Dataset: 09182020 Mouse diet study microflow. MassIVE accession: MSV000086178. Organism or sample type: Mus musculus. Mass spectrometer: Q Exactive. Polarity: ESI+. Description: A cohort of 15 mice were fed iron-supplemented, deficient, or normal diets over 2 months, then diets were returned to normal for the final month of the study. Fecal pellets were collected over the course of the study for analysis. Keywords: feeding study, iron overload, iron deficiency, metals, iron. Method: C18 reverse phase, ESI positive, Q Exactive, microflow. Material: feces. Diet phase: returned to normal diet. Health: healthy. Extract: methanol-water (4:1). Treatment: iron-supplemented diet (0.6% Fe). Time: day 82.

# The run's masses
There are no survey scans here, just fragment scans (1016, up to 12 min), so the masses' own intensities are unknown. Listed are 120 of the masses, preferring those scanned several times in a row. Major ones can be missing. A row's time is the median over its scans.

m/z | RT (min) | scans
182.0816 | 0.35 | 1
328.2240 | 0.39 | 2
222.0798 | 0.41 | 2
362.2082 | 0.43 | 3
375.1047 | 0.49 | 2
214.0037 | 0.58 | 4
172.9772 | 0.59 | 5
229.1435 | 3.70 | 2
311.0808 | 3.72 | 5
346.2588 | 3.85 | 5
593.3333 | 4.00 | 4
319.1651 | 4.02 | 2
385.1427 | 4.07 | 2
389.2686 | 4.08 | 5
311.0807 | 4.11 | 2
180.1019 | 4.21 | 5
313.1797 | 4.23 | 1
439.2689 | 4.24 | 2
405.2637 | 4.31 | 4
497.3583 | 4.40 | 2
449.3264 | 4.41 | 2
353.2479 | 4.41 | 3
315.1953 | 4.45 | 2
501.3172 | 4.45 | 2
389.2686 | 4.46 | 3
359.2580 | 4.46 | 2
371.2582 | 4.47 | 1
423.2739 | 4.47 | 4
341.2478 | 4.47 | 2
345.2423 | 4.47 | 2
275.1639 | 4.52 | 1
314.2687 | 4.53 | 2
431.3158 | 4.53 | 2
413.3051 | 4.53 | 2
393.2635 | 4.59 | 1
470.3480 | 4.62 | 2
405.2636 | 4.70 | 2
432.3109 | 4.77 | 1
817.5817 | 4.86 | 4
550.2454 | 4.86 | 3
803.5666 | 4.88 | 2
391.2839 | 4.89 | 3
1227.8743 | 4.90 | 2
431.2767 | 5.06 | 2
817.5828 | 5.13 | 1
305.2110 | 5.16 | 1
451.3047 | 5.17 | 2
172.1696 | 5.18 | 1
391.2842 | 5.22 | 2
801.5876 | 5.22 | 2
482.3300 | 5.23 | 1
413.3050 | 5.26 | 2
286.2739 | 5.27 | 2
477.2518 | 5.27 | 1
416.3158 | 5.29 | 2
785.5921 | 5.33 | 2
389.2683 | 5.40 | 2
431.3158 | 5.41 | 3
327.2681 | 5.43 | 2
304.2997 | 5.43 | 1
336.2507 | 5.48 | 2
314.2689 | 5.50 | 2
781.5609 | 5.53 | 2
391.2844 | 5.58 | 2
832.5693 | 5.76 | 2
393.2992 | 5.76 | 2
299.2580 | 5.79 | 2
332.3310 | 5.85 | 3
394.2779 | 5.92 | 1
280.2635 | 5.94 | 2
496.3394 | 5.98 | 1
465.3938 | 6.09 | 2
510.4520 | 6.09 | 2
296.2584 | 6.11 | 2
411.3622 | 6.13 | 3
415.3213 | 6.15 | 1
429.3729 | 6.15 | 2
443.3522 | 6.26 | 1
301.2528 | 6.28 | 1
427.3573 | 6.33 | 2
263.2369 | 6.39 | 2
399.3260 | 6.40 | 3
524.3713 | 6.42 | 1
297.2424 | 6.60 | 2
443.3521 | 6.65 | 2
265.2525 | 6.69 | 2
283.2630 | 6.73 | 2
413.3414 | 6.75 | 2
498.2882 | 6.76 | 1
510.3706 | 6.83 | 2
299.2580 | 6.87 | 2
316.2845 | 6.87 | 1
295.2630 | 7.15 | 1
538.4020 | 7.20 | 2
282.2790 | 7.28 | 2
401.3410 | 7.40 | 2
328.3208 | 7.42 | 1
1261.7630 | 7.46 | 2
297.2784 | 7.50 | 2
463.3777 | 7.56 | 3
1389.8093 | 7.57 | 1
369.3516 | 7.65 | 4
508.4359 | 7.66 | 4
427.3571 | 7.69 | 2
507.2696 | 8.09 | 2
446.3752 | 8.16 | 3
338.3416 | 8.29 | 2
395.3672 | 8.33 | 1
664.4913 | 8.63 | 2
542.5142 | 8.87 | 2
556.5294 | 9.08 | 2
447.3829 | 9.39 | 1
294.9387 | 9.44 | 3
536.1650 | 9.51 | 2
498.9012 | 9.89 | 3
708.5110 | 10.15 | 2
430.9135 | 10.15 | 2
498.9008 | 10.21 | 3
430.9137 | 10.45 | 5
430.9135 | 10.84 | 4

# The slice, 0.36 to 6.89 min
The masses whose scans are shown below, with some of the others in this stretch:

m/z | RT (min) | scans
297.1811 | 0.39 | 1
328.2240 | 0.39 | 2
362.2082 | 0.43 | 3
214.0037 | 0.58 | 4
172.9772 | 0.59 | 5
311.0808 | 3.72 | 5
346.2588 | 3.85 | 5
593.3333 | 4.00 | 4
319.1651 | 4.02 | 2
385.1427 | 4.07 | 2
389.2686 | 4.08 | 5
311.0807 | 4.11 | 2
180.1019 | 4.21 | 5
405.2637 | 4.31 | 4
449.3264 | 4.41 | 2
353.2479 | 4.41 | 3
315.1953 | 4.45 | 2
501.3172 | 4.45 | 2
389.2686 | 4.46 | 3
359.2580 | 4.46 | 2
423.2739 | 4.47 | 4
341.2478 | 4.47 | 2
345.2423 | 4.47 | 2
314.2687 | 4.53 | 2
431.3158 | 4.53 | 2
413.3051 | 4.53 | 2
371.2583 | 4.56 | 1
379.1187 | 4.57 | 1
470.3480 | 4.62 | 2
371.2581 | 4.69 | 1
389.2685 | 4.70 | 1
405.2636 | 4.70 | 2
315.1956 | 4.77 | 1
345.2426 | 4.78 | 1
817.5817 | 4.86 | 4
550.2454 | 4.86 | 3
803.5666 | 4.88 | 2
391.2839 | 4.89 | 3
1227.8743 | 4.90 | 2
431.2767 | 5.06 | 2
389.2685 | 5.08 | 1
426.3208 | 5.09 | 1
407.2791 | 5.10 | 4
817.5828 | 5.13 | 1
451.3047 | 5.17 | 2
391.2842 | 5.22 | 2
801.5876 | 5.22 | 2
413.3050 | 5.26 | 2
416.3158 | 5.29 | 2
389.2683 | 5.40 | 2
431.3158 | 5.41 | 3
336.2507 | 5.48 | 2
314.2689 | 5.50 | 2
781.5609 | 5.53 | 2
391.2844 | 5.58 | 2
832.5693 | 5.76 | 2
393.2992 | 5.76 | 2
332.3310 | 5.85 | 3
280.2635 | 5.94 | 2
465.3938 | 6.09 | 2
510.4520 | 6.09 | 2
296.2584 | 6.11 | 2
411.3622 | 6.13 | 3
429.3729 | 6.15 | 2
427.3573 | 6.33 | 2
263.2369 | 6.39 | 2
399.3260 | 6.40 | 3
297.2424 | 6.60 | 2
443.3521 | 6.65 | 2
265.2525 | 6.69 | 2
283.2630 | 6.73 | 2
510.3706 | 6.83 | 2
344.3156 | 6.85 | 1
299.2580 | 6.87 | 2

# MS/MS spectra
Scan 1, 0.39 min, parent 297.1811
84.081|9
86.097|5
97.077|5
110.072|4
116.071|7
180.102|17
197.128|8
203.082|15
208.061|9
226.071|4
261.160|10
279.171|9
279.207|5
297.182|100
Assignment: Best ion formula, uncertain: C15H25N2O4+. Estimated probability 0.52.
Peaks:
  84.081 C5H10N+
  86.097 C5H12N+
  97.077 C5H9N2+
  116.071 C5H10NO2+
  180.102 C10H14NO2+
  197.128 C10H17N2O2+
  261.160 C15H21N2O2+
  279.171 C15H23N2O3+
  297.182 C15H25N2O4+ precursor

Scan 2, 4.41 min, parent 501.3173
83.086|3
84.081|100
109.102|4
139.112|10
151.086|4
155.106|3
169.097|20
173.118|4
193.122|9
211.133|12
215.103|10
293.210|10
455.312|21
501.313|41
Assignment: Losses from the precursor: CH2O2 to 455.312. Formula candidates: C25H45N2O8+, score 0.88. Top candidate: [M+H]+ of C25H44N2O8. Under C25H45N2O8+: fragments: 455.312 C24H43N2O6+, 293.210 C18H29O3+, 215.103 C9H15N2O4+, 211.133 C12H19O3+, 193.122 C12H17O2+, 173.118 C9H17O3+, 169.097 C8H13N2O2+, 151.086 C8H11N2O+, 139.112 C9H15O+, 109.102 C8H13+, 84.081 C5H10N+. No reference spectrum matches.

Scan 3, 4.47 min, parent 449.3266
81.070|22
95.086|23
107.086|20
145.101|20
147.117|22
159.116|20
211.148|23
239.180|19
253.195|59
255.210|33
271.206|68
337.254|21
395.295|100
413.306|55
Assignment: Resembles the [M+H-H2O]+ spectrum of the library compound (CC(CCC(O)CCO)C1CCC2C3C(O)CC4CC(O)CCC4(C)C3CC(O)C12C, m/z 421.3312); the precursor differs by +CO. Ion formula C27H45O5+. The formula is firmer than the structure.
Peaks:
  95.086 C7H11+
  107.086 C8H11+
  145.101 C11H13+
  147.117 C11H15+
  159.116 C12H15+
  211.148 C16H19+
  239.180 C18H23+
  255.210 C19H27+
  271.206 C19H27O+
  395.295 C27H39O2+
  413.306 C27H41O3+

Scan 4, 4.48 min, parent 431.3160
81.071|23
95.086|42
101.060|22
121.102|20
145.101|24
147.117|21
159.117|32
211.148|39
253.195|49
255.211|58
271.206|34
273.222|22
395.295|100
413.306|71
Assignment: Ion formula C27H43O4+; adduct and structure open. Estimated probability 0.99. Likely class: Steroids and steroid derivatives.
Peaks:
  81.071 C6H9+
  95.086 C7H11+
  101.060 C5H9O2+
  145.101 C11H13+
  147.117 C11H15+
  159.117 C12H15+
  211.148 C16H19+
  253.195 C19H25+
  255.211 C19H27+
  271.206 C19H27O+
  273.222 C19H29O+
  395.295 C27H39O2+
  413.306 C27H41O3+

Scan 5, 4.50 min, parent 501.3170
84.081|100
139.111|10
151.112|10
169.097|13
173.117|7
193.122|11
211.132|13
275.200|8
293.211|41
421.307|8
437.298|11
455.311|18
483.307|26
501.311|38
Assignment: C25H45N2O8+ fits the precursor's mass; [M+H]+ of C25H44N2O8. Structure not assigned.
Peaks:
  84.081 C5H10N+
  139.111 C9H15O+
  151.112 C10H15O+
  169.097 C8H13N2O2+
  173.117 C9H17O3+
  193.122 C12H17O2+
  211.132 C12H19O3+
  275.200 C18H27O2+
  293.211 C18H29O3+
  421.307 C24H41N2O4+
  455.311 C24H43N2O6+
  483.307 C25H43N2O7+

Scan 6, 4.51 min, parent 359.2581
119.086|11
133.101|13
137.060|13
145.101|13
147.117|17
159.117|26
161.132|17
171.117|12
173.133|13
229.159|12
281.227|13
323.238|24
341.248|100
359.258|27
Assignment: Ion formula C23H35O3+; adduct and structure open. Estimated probability 1.00. Likely class: Steroids and steroid derivatives.
Peaks:
  119.086 C9H11+
  133.101 C10H13+
  137.060 C8H9O2+
  145.101 C11H13+
  147.117 C11H15+
  159.117 C12H15+
  161.132 C12H17+
  171.117 C13H15+
  173.133 C13H17+
  229.159 C16H21O+
  281.227 C21H29+
  323.238 C23H31O+
  341.248 C23H33O2+
  359.258 C23H35O3+ precursor

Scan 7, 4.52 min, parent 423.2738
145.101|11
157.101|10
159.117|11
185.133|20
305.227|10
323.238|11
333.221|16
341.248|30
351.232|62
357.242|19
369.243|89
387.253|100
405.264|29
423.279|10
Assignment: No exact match. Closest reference: 3a-7,12-diketo-cholanic-acid, CC(CCC(=O)O)C1CCC2C3C(=O)CC4CC(O)CCC4(C)C3CC(=O)C12C ([M+H]+ 405.2636), shifted by +18.0106 (+H2O). That gives C24H39O6+. Reads as water added: a hydrated form, or a less dehydrated ion of the same compound. The scaffold is a hypothesis.
Peaks:
  145.101 C11H13+
  157.101 C12H13+
  159.117 C12H15+
  185.133 C14H17+
  305.227 C23H29+
  323.238 C23H31O+
  333.221 C24H29O+
  341.248 C23H33O2+
  351.232 C24H31O2+
  369.243 C24H33O3+
  387.253 C24H35O4+
  405.264 C24H37O5+
  423.279 C24H39O6+ precursor

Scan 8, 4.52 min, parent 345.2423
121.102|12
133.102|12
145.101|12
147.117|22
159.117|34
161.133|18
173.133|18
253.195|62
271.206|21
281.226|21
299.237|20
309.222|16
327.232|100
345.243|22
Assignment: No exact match. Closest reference: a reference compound, CC1(C(=O)O)CCCC2(C)C1CCC13CC(CCC21)C1(CO)OC31 ([M+H-H2O]+ 317.2111), shifted by +28.0313 (+C2H4). Ion formula C22H33O3+. Treat the relationship as a lead only.
Peaks:
  133.102 C10H13+
  145.101 C11H13+
  147.117 C11H15+
  159.117 C12H15+
  161.133 C12H17+
  173.133 C13H17+
  253.195 C19H25+
  271.206 C19H27O+
  281.226 C21H29+
  299.237 C21H31O+
  309.222 C22H29O+
  327.232 C22H31O2+
  345.243 C22H33O3+ precursor

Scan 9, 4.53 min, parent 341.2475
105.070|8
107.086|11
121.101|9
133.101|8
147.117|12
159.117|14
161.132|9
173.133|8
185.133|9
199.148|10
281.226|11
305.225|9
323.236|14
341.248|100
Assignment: Ion formula C23H33O2+; adduct and structure open. Estimated probability 1.00. Likely class: Steroids and steroid derivatives.
Peaks:
  105.070 C8H9+
  107.086 C8H11+
  133.101 C10H13+
  147.117 C11H15+
  159.117 C12H15+
  161.132 C12H17+
  173.133 C13H17+
  185.133 C14H17+
  199.148 C15H19+
  323.236 C23H31O+
  341.248 C23H33O2+ precursor

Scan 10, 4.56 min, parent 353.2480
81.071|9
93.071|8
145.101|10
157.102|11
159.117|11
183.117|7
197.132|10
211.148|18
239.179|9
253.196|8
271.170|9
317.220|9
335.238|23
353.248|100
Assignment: Ion formula C24H33O2+; adduct and structure open. Estimated probability 0.98.
Peaks:
  81.071 C6H9+
  93.071 C7H9+
  145.101 C11H13+
  157.102 C12H13+
  159.117 C12H15+
  183.117 C14H15+
  197.132 C15H17+
  211.148 C16H19+
  239.179 C18H23+
  253.196 C19H25+
  271.170 C18H23O2+
  335.238 C24H31O+
  353.248 C24H33O2+ precursor

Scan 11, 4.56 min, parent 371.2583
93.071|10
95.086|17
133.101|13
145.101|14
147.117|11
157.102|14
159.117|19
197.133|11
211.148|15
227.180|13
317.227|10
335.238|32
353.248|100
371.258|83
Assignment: Ion formula C24H35O3+; adduct and structure open. Estimated probability 1.00. Likely class: Steroids and steroid derivatives.
Peaks:
  93.071 C7H9+
  95.086 C7H11+
  133.101 C10H13+
  145.101 C11H13+
  147.117 C11H15+
  157.102 C12H13+
  159.117 C12H15+
  197.133 C15H17+
  211.148 C16H19+
  227.180 C17H23+
  317.227 C24H29+
  335.238 C24H31O+
  353.248 C24H33O2+
  371.258 C24H35O3+ precursor

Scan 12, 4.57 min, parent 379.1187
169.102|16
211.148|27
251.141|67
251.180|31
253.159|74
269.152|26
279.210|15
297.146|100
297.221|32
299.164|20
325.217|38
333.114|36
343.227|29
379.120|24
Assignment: Losses from the precursor: CH2O2 to 333.114. Small ions: 169.102 C13H13+. No confident formula. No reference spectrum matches.

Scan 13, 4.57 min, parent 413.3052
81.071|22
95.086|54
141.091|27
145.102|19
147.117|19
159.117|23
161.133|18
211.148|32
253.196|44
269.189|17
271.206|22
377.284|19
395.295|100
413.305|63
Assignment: Ion formula C27H41O3+; adduct and structure open. Estimated probability 1.00. Likely class: Steroids and steroid derivatives.
Peaks:
  81.071 C6H9+
  95.086 C7H11+
  141.091 C8H13O2+
  145.102 C11H13+
  147.117 C11H15+
  159.117 C12H15+
  161.133 C12H17+
  211.148 C16H19+
  253.196 C19H25+
  269.189 C19H25O+
  271.206 C19H27O+
  377.284 C27H37O+
  395.295 C27H39O2+
  413.305 C27H41O3+ precursor

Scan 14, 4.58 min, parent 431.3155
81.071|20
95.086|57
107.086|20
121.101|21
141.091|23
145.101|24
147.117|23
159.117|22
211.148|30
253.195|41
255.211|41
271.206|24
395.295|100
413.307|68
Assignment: Ion formula C27H43O4+; adduct and structure open. Estimated probability 0.99. Likely class: Steroids and steroid derivatives.
Peaks:
  81.071 C6H9+
  95.086 C7H11+
  107.086 C8H11+
  141.091 C8H13O2+
  145.101 C11H13+
  147.117 C11H15+
  159.117 C12H15+
  211.148 C16H19+
  253.195 C19H25+
  255.211 C19H27+
  271.206 C19H27O+
  395.295 C27H39O2+
  413.307 C27H41O3+

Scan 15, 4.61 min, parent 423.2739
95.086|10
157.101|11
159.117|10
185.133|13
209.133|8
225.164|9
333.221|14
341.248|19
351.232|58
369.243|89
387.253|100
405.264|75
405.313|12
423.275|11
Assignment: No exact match. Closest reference: 3a-7,12-diketo-cholanic-acid, CC(CCC(=O)O)C1CCC2C3C(=O)CC4CC(O)CCC4(C)C3CC(=O)C12C ([M+H]+ 405.2636), shifted by +18.0106 (+H2O). That gives C24H39O6+. Suggests water added: a hydrated form, or a less dehydrated ion of the same compound. The link is tentative.
Peaks:
  95.086 C7H11+
  157.101 C12H13+
  159.117 C12H15+
  185.133 C14H17+
  209.133 C16H17+
  333.221 C24H29O+
  341.248 C23H33O2+
  351.232 C24H31O2+
  369.243 C24H33O3+
  387.253 C24H35O4+
  405.264 C24H37O5+
  423.275 C24H39O6+ precursor

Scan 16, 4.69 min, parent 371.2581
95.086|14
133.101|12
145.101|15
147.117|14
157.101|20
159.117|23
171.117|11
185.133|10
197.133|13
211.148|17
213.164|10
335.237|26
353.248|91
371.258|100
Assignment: Ion formula C24H35O3+; adduct and structure open. Estimated probability 1.00. Likely class: Steroids and steroid derivatives. Possibly formed in the source.
Peaks:
  95.086 C7H11+
  133.101 C10H13+
  145.101 C11H13+
  147.117 C11H15+
  157.101 C12H13+
  159.117 C12H15+
  171.117 C13H15+
  185.133 C14H17+
  197.133 C15H17+
  211.148 C16H19+
  213.164 C16H21+
  335.237 C24H31O+
  353.248 C24H33O2+
  371.258 C24H35O3+ precursor

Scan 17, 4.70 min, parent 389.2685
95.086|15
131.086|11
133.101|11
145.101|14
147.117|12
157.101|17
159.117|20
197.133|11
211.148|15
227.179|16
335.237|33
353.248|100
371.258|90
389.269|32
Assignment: Ion formula C24H37O4+; adduct and structure open. Estimated probability 1.00. Likely class: Steroids and steroid derivatives.
Peaks:
  95.086 C7H11+
  131.086 C10H11+
  133.101 C10H13+
  145.101 C11H13+
  147.117 C11H15+
  157.101 C12H13+
  159.117 C12H15+
  197.133 C15H17+
  211.148 C16H19+
  227.179 C17H23+
  335.237 C24H31O+
  353.248 C24H33O2+
  371.258 C24H35O3+
  389.269 C24H37O4+ precursor

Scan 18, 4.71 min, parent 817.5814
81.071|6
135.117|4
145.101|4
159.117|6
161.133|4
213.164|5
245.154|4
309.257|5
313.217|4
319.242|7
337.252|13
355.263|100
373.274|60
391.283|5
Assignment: Ion formula C48H81O10+; adduct and structure open. Estimated probability 1.00. Likely class: Steroids and steroid derivatives.
Peaks:
  81.071 C6H9+
  135.117 C10H15+
  145.101 C11H13+
  159.117 C12H15+
  161.133 C12H17+
  213.164 C16H21+
  245.154 C16H21O2+
  319.242 C24H31+
  337.252 C24H33O+
  355.263 C24H35O2+
  373.274 C24H37O3+

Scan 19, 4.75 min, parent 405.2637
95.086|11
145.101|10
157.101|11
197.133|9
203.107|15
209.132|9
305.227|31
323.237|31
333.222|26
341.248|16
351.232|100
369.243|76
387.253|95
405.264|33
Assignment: Likely formula C24H36O5 ([M+H]+, ion C24H37O5+). Estimated probability 0.85. Likely class: Steroids and steroid derivatives.
Possible structures for C24H36O5 [M+H]+ (probability):
  0.15 12alpha-hydroxy-3,7-diketocholanic acid, CC(CCC(=O)O)C1CCC2C3C(=O)CC4CC(=O)CCC4(C)C3CC(O)C12C
  0.09 3alpha,12alpha-Dihydroxy-6-oxo-5beta-chol-7-en-24-oic Acid, CC(CCC(=O)O)C1CCC2C3=CC(=O)C4CC(O)CCC4(C)C3CC(O)C21C
  0.04 6,7-diketolithocholic acid, CC(CCC(=O)O)C1CCC2C3C(=O)C(=O)C4CC(O)CCC4(C)C3CCC12C
  0.04 3alpha-Hydroxy-1,7-dioxo-5beta-cholan-24-oic Acid, CC(CCC(=O)O)C1CCC2C3C(=O)CC4CC(O)CC(=O)C4(C)C3CCC12C
  0.03 2beta,3beta-Dihydroxy-6-oxo-5alpha-chol-7-en-24-oic acid, CC(CCC(=O)O)C1CCC2C3=CC(=O)C4CC(O)C(O)CC4(C)C3CCC21C
  0.65 not listed
Peaks:
  95.086 C7H11+
  145.101 C11H13+
  157.101 C12H13+
  197.133 C15H17+
  203.107 C13H15O2+
  209.132 C16H17+
  305.227 C23H29+
  323.237 C23H31O+
  333.222 C24H29O+
  341.248 C23H33O2+
  351.232 C24H31O2+
  369.243 C24H33O3+
  387.253 C24H35O4+
  405.264 C24H37O5+ precursor

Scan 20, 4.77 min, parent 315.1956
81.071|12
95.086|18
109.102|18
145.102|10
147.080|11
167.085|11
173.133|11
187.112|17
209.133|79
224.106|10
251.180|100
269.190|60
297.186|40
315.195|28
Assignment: Ion formula C20H27O3+; adduct and structure open. Estimated probability 1.00.
Peaks:
  81.071 C6H9+
  95.086 C7H11+
  109.102 C8H13+
  145.102 C11H13+
  147.080 C10H11O+
  167.085 C13H11+
  173.133 C13H17+
  187.112 C13H15O+
  209.133 C16H17+
  251.180 C19H23+
  269.190 C19H25O+
  297.186 C20H25O2+
  315.195 C20H27O3+ precursor

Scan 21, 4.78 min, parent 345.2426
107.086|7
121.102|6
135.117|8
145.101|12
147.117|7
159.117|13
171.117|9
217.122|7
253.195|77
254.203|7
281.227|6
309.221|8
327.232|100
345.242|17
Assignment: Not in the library, but it fragments like androstanedione (CC12CCC3C(CCC4CC(=O)CCC43C)C1CCC2=O) offset by +56.0262 = +C3H4O. Likely C22H32O3, observed as [M+H]+. The link is tentative.
Peaks:
  107.086 C8H11+
  135.117 C10H15+
  145.101 C11H13+
  147.117 C11H15+
  159.117 C12H15+
  171.117 C13H15+
  217.122 C14H17O2+
  253.195 C19H25+
  309.221 C22H29O+
  327.232 C22H31O2+
  345.242 C22H33O3+ precursor

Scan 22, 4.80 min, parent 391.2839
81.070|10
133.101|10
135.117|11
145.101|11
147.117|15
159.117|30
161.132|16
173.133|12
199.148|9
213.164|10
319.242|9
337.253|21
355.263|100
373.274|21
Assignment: Likely formula C24H38O4 ([M+H]+, ion C24H39O4+). Estimated probability 0.80. Likely class: Steroids and steroid derivatives.
Possible structures for C24H38O4 [M+H]+ (probability):
  0.09 CC(CCC(=O)O)C1CCC2C3CC(=O)C4CC(O)CCC4(C)C3CCC12C
  0.05 3beta,7beta-Dihydroxychol-5-en-24-oic Acid, CC(CCC(=O)O)C1CCC2C3C(O)C=C4CC(O)CCC4(C)C3CCC12C
  0.86 not listed
Peaks:
  81.070 C6H9+
  133.101 C10H13+
  135.117 C10H15+
  145.101 C11H13+
  147.117 C11H15+
  159.117 C12H15+
  161.132 C12H17+
  173.133 C13H17+
  199.148 C15H19+
  213.164 C16H21+
  319.242 C24H31+
  337.253 C24H33O+
  355.263 C24H35O2+
  373.274 C24H37O3+

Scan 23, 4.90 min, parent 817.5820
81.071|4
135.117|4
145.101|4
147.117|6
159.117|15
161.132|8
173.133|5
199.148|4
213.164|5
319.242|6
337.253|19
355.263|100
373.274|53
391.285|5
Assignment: Ion formula C48H81O10+; adduct and structure open. Estimated probability 1.00. Likely class: Steroids and steroid derivatives.
Peaks:
  135.117 C10H15+
  145.101 C11H13+
  147.117 C11H15+
  159.117 C12H15+
  161.132 C12H17+
  173.133 C13H17+
  213.164 C16H21+
  319.242 C24H31+
  337.253 C24H33O+
  355.263 C24H35O2+
  373.274 C24H37O3+
  391.285 C24H39O4+

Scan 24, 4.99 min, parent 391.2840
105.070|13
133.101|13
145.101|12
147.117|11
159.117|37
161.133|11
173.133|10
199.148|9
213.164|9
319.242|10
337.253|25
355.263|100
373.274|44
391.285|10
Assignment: Ion formula C24H39O4+; adduct and structure open. Estimated probability 1.00. Likely class: Steroids and steroid derivatives.
Peaks:
  105.070 C8H9+
  133.101 C10H13+
  145.101 C11H13+
  147.117 C11H15+
  159.117 C12H15+
  161.133 C12H17+
  173.133 C13H17+
  199.148 C15H19+
  213.164 C16H21+
  319.242 C24H31+
  337.253 C24H33O+
  355.263 C24H35O2+
  373.274 C24H37O3+
  391.285 C24H39O4+ precursor

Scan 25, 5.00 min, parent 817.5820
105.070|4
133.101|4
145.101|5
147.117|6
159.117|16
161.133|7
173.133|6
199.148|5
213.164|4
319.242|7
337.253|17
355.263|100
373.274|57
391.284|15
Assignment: Ion formula C48H81O10+; adduct and structure open. Estimated probability 1.00. Likely class: Steroids and steroid derivatives.
Peaks:
  105.070 C8H9+
  133.101 C10H13+
  145.101 C11H13+
  147.117 C11H15+
  159.117 C12H15+
  161.133 C12H17+
  173.133 C13H17+
  199.148 C15H19+
  213.164 C16H21+
  319.242 C24H31+
  337.253 C24H33O+
  355.263 C24H35O2+
  373.274 C24H37O3+
  391.284 C24H39O4+

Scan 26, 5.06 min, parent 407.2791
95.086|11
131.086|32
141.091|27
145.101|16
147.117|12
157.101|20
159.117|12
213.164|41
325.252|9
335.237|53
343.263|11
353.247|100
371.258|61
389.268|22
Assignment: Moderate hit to 3-alpha-7-beta-12-keto, CC(CCC(=O)O)C1CCC2C3C(O)CC4CC(O)CCC4(C)C3CC(=O)C12C; C24H38O5 as [M+H]+. The formula is firmer than the structure. Could also be CC(CCC(=O)O)C1CCC2C3C(=O)C(O)C4CC(O)CCC4(C)C3CCC12C. Belongs to Steroids and steroid derivatives.
Peaks:
  95.086 C7H11+
  131.086 C10H11+
  145.101 C11H13+
  147.117 C11H15+
  157.101 C12H13+
  159.117 C12H15+
  213.164 C16H21+
  325.252 C23H33O+
  335.237 C24H31O+
  343.263 C23H35O2+
  353.247 C24H33O2+
  371.258 C24H35O3+
  389.268 C24H37O4+

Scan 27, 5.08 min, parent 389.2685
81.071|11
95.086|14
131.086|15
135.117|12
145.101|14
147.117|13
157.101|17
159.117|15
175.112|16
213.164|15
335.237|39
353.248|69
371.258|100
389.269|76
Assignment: Comes out with scan 26, and the two masses fit one molecule, C24H38O5, as [M+H]+ there and [M+H-H2O]+ here. That would make the ion C24H37O4+.
Peaks:
  81.071 C6H9+
  95.086 C7H11+
  131.086 C10H11+
  135.117 C10H15+
  145.101 C11H13+
  147.117 C11H15+
  157.101 C12H13+
  159.117 C12H15+
  175.112 C12H15O+
  213.164 C16H21+
  335.237 C24H31O+
  353.248 C24H33O2+
  371.258 C24H35O3+
  389.269 C24H37O4+ precursor

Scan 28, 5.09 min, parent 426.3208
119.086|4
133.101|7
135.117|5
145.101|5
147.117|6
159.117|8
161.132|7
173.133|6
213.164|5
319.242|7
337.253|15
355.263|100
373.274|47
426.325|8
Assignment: C24H40O5, seen as [M+NH4]+. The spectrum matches cholic acid, C1(C(C)CCC(=O)O)CCC2C3C(O)CC4CC(O)CCC4(C)C3CC(O)C12C (MSI level 2). Compound class: Lipids and lipid-like molecules > Steroids and steroid derivatives.
Peaks:
  119.086 C9H11+
  133.101 C10H13+
  135.117 C10H15+
  145.101 C11H13+
  147.117 C11H15+
  159.117 C12H15+
  161.132 C12H17+
  173.133 C13H17+
  213.164 C16H21+
  337.253 C24H33O+
  355.263 C24H35O2+
  373.274 C24H37O3+
  426.325 C24H44NO5+ precursor

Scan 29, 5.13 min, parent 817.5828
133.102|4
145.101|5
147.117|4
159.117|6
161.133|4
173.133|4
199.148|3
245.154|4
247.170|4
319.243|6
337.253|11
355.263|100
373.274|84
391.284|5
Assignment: Elutes with scan 28, and the two masses fit one molecule, C24H40O5, as [M+NH4]+ there and [2M+H]+ here. That would make the ion C48H81O10+.
Peaks:
  145.101 C11H13+
  147.117 C11H15+
  159.117 C12H15+
  161.133 C12H17+
  245.154 C16H21O2+
  247.170 C16H23O2+
  319.243 C24H31+
  337.253 C24H33O+
  355.263 C24H35O2+
  373.274 C24H37O3+
  391.284 C24H39O4+

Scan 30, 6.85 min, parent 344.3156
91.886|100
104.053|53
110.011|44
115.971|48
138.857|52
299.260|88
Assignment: Ion formula C20H42NO3+; adduct and structure open.

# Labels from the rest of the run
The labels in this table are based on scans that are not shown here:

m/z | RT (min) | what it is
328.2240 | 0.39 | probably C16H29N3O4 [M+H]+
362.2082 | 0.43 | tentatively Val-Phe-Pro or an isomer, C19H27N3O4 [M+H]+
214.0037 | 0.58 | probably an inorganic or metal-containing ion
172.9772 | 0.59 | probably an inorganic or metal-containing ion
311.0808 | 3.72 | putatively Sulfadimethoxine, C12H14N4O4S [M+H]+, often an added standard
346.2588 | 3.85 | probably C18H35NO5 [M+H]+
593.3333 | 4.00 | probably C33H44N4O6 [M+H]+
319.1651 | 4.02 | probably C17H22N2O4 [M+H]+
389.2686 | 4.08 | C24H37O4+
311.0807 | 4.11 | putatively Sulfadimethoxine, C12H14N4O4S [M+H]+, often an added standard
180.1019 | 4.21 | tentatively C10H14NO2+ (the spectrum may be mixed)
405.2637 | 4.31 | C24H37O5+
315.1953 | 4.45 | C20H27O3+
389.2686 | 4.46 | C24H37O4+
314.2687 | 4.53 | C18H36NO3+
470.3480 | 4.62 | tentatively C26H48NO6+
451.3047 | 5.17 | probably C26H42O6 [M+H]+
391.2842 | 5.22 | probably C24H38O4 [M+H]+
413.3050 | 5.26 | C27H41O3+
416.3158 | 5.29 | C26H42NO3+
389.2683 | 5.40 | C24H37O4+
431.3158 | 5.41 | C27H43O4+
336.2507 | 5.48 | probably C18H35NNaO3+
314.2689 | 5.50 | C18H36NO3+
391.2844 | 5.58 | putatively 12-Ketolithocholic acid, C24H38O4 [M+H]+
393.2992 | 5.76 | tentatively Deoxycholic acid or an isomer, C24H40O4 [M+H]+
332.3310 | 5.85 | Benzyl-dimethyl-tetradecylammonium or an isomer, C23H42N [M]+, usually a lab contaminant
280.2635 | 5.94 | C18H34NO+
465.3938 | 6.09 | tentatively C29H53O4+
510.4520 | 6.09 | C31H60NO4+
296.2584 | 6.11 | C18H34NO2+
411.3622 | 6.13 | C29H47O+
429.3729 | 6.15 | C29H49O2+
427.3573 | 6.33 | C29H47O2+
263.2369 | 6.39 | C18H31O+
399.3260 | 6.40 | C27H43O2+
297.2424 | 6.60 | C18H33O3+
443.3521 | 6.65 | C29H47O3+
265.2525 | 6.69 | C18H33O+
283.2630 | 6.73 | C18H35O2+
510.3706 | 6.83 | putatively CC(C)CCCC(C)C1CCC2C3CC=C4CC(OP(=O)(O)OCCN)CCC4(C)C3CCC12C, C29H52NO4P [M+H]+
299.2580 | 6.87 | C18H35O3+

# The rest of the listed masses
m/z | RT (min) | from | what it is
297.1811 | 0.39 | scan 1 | tentatively C15H25N2O4+
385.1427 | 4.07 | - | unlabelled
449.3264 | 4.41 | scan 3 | C27H45O5+
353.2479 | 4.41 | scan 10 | C24H33O2+
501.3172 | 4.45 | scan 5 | probably C25H44N2O8 [M+H]+
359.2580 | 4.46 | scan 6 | C23H35O3+
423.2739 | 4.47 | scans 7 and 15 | C24H39O6+
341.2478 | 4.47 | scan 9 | C23H33O2+
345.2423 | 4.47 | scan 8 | C22H33O3+
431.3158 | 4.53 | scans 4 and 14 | C27H43O4+
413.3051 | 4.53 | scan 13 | C27H41O3+
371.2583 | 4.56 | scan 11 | C24H35O3+
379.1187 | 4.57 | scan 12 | unlabelled
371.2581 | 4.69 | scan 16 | C24H35O3+
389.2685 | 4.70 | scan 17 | C24H37O4+
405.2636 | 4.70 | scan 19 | probably C24H36O5 [M+H]+
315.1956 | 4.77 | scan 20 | C20H27O3+
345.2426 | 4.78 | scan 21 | probably C22H32O3 [M+H]+
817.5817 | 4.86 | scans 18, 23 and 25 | C48H81O10+
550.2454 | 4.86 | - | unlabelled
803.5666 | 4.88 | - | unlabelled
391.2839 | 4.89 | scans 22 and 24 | probably C24H38O4 [M+H]+
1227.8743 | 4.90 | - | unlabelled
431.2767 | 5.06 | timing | probably [M+Na]+ of the molecule that gives 426.3208 (putatively cholic acid)
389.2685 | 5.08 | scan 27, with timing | probably [M+H-H2O]+ of the molecule that gives 407.2791 (tentatively 3-alpha-7-beta-12-keto or an isomer)
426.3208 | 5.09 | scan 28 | putatively cholic acid, C24H40O5 [M+NH4]+
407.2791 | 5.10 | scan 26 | tentatively 3-alpha-7-beta-12-keto or an isomer, C24H38O5 [M+H]+
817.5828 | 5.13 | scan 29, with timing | probably [2M+H]+ of the molecule that gives 426.3208 (putatively cholic acid)
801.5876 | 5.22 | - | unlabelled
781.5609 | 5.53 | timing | probably [2M+H]+ of the molecule that gives 391.2844 (putatively 12-Ketolithocholic acid)
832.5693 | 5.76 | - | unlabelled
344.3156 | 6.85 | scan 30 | probably C20H42NO3+

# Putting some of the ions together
- At 5.09 min, 3 masses probably come from one molecule, putatively cholic acid (C24H40O5): 426.3208 [M+NH4]+, 431.2767 [M+Na]+ and 817.5828 [2M+H]+.
- At 5.10 min, 2 masses probably come from one molecule, tentatively 3-alpha-7-beta-12-keto or an isomer (C24H38O5): 407.2791 [M+H]+ and 389.2685 [M+H-H2O]+.
- At 5.58 min, 2 masses probably come from one molecule, putatively 12-Ketolithocholic acid (C24H38O4): 391.2844 [M+H]+ and 781.5609 [2M+H]+.